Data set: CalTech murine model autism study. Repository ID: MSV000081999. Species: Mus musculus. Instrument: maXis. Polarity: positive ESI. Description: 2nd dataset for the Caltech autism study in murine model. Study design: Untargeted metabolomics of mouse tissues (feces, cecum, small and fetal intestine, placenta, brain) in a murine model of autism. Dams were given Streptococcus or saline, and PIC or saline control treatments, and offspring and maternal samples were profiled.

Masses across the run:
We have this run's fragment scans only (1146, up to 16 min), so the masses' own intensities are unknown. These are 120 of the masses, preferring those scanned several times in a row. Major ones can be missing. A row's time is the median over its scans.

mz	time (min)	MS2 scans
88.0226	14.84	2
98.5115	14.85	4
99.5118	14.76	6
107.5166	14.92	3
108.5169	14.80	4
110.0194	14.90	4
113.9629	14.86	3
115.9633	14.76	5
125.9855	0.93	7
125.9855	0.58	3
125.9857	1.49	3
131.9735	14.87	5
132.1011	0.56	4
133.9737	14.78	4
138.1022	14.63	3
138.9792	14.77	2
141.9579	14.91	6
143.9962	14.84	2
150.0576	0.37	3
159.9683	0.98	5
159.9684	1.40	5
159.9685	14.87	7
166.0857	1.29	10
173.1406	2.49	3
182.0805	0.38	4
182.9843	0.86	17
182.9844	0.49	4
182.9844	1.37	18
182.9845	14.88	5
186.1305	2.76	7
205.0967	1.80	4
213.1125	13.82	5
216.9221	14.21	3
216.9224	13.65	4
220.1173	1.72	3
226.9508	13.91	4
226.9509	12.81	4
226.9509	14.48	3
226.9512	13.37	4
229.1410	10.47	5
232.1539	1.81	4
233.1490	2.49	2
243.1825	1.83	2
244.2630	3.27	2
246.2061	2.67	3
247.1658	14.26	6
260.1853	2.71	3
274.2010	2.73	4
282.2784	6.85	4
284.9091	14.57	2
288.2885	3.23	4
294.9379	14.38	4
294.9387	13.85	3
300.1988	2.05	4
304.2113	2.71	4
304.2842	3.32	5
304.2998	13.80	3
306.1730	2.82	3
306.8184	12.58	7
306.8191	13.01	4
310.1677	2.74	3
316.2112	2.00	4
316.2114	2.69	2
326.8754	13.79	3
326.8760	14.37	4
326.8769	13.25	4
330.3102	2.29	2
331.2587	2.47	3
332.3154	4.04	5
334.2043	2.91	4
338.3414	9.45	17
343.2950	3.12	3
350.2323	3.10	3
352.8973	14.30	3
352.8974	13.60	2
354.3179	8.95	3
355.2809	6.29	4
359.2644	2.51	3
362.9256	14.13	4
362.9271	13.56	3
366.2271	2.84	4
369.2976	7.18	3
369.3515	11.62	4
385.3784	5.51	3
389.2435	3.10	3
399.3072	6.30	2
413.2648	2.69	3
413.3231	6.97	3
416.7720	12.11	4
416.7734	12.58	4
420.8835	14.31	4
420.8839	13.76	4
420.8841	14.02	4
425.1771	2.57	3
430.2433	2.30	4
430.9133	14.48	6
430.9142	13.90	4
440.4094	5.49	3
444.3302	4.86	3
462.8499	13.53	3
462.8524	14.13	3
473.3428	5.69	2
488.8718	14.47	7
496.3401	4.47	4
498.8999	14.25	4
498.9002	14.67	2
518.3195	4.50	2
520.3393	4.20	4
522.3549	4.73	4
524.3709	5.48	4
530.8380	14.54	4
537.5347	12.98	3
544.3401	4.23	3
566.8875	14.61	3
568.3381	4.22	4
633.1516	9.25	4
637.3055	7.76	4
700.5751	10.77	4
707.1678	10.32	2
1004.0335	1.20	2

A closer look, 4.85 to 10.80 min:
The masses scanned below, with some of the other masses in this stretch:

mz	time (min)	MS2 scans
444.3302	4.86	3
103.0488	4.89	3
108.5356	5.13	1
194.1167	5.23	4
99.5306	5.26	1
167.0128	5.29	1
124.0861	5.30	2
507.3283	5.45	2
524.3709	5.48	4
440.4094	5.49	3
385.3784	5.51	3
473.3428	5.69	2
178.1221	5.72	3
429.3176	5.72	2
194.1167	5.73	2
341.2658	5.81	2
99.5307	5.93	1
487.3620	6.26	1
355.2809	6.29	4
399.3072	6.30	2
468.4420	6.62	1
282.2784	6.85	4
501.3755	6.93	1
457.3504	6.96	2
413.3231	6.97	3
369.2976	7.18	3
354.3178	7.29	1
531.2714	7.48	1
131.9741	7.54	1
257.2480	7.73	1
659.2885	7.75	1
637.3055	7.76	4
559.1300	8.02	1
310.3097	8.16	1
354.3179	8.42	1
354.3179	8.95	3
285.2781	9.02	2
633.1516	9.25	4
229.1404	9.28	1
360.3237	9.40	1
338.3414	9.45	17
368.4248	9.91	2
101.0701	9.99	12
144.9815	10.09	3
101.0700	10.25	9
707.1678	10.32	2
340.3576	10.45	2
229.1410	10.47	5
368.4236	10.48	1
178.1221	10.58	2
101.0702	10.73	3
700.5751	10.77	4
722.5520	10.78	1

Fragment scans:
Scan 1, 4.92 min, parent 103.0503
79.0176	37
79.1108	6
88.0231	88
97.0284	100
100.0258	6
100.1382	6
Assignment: Tentative composition C3H7N2O2+. Much of the strong signal is not assigned to this ion.

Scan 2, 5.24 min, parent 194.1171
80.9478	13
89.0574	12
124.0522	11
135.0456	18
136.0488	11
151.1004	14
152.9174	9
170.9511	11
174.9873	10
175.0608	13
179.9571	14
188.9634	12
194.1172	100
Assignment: Tentative composition C11H16NO2+.

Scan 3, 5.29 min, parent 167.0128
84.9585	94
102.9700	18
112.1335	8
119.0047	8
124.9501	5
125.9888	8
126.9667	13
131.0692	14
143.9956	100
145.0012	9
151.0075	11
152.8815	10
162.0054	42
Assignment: Likely inorganic or metal-containing ion.

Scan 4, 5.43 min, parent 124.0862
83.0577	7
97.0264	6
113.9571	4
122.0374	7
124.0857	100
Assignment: Tentative composition C6H10N3+.

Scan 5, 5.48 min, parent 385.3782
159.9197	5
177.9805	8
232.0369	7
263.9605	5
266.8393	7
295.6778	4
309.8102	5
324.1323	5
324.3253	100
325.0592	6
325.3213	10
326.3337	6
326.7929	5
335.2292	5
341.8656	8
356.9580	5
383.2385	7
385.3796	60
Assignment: Tentative composition C23H49N2O2+.
Peak assignments: 385.3796 precursor; 325.3213 C20H41N2O+ loss of C3H8O; 324.3253 C21H42NO+ loss of C2H7NO

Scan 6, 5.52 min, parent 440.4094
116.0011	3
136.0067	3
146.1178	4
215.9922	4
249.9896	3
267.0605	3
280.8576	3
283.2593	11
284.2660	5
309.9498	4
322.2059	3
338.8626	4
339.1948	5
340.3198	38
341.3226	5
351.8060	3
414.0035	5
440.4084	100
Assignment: Tentative composition C27H54NO3+.
Peak assignments: 440.4084 precursor; 340.3198 C21H42NO2+; 146.1178 C7H16NO2+

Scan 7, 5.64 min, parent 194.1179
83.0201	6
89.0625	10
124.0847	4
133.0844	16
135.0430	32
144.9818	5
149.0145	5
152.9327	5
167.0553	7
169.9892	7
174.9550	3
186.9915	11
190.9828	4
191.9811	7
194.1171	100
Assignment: Tentative composition C11H16NO2+.

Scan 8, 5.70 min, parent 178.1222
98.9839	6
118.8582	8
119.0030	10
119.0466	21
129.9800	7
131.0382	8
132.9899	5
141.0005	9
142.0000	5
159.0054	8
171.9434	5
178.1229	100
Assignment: Tentative composition C11H16NO+.

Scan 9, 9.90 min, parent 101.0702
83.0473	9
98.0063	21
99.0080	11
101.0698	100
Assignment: The ion is C4H9N2O+. A better scan would help confirm this.

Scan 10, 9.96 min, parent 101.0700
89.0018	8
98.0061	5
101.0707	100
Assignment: Tentative composition C4H9N2O+. A better scan would help confirm this.

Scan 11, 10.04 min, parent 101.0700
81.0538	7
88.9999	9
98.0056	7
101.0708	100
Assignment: Tentative composition C4H9N2O+. A better scan would help confirm this.

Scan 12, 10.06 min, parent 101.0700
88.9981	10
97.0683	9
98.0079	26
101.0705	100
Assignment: Tentative composition C4H9N2O+. A better scan would help confirm this.

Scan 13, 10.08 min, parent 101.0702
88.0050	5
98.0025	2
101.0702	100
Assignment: Tentative composition C4H9N2O+. A better scan would help confirm this.

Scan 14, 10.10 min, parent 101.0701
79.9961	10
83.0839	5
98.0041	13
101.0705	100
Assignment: C4H9N2O+; most likely C4H8N2O as [M+H]+. No structure assigned.

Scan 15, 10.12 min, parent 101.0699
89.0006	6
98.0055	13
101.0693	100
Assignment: Tentative composition C4H9N2O+. A better scan would help confirm this.

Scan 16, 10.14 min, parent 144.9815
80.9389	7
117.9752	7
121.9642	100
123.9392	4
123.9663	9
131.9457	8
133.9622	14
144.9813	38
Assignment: Likely inorganic or metal-containing ion.

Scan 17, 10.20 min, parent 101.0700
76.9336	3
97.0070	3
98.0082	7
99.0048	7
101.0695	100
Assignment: Tentative composition C4H9N2O+.

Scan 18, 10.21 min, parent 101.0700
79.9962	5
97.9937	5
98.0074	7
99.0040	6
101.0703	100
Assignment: Tentative composition C4H9N2O+. A better scan would help confirm this.

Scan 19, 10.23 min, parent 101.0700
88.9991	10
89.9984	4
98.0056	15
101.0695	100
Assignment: Tentative composition C4H9N2O+. A better scan would help confirm this.

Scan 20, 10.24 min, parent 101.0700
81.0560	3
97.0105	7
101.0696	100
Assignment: Tentative composition C4H9N2O+. A better scan would help confirm this.

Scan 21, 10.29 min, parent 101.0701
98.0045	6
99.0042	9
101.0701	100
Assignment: Tentative composition C4H9N2O+. A better scan would help confirm this.

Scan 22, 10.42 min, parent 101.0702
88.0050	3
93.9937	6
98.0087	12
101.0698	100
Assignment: Tentative composition C4H9N2O+. A better scan would help confirm this.

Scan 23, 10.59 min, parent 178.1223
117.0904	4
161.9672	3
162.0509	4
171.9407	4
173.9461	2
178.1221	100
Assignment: Tentative composition C11H16NO+.

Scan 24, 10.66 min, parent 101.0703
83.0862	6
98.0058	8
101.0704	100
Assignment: Tentative composition C4H9N2O+. A better scan would help confirm this.

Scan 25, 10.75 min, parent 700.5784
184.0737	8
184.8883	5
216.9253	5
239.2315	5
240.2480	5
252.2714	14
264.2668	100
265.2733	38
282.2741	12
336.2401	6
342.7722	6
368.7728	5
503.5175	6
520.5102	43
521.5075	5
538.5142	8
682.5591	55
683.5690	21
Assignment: C40H78NO8+; most likely C40H77NO8 as [M+H]+. No structure assigned. Class: Sphingolipids.
Peak assignments: 682.5591 C40H76NO7+ loss of H2O; 538.5142 C34H68NO3+; 521.5075 C38H65+; 520.5102 C34H66NO2+; 503.5175 C35H67O+; 336.2401 C16H34NO6+; 264.2668 C18H34N+

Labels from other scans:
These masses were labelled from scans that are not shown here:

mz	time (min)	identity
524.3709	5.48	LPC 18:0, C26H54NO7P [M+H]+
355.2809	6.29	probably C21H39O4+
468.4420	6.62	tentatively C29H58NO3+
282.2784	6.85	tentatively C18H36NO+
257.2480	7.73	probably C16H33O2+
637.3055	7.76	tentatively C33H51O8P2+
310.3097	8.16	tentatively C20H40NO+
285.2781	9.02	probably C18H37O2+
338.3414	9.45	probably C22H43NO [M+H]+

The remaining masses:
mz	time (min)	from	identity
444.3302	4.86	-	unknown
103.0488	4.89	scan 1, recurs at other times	tentatively C3H7N2O2+ (the spectrum may be mixed) (perhaps background, or a peak's tail)
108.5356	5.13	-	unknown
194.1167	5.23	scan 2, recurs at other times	tentatively C11H16NO2+ (perhaps background, or a peak's tail)
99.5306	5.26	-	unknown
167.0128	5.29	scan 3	probably an inorganic or metal-containing ion
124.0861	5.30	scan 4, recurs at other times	tentatively C6H10N3+ (perhaps background, or a peak's tail)
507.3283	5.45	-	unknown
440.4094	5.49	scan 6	tentatively C27H54NO3+
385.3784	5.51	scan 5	tentatively C23H49N2O2+
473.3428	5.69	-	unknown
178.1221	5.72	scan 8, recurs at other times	tentatively C11H16NO+ (perhaps background, or a peak's tail)
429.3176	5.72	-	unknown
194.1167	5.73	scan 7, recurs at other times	tentatively C11H16NO2+ (perhaps background, or a peak's tail)
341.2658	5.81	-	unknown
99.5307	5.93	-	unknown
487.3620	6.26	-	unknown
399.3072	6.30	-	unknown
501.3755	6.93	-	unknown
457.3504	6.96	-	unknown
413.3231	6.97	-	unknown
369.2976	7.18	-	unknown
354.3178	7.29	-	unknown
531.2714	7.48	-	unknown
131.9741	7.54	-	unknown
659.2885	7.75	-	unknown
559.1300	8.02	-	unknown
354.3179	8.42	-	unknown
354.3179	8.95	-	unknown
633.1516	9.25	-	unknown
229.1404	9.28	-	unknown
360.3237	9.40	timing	probably [M+Na]+ of the molecule that gives 338.3414 (C22H43NO)
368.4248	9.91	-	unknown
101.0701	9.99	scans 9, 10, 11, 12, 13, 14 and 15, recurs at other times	probably C4H8N2O [M+H]+ (perhaps background, or a peak's tail)
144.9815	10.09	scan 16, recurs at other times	probably an inorganic or metal-containing ion (perhaps background, or a peak's tail)
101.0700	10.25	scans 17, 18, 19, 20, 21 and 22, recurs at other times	tentatively C4H9N2O+ (perhaps background, or a peak's tail)
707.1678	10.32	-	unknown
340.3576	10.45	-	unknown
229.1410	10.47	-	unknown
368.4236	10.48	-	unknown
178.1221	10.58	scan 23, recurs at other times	tentatively C11H16NO+ (perhaps background, or a peak's tail)
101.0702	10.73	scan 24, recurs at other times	tentatively C4H9N2O+ (perhaps background, or a peak's tail)
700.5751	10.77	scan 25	probably C40H77NO8 [M+H]+
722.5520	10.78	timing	probably [M+Na]+ of the molecule that gives 700.5751 (C40H77NO8)

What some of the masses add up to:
- At 9.45 min, 2 masses probably come from one molecule, C22H43NO: 338.3414 [M+H]+ and 360.3237 [M+Na]+.
- At 10.77 min, 2 masses probably come from one molecule, C40H77NO8: 700.5751 [M+H]+ and 722.5520 [M+Na]+.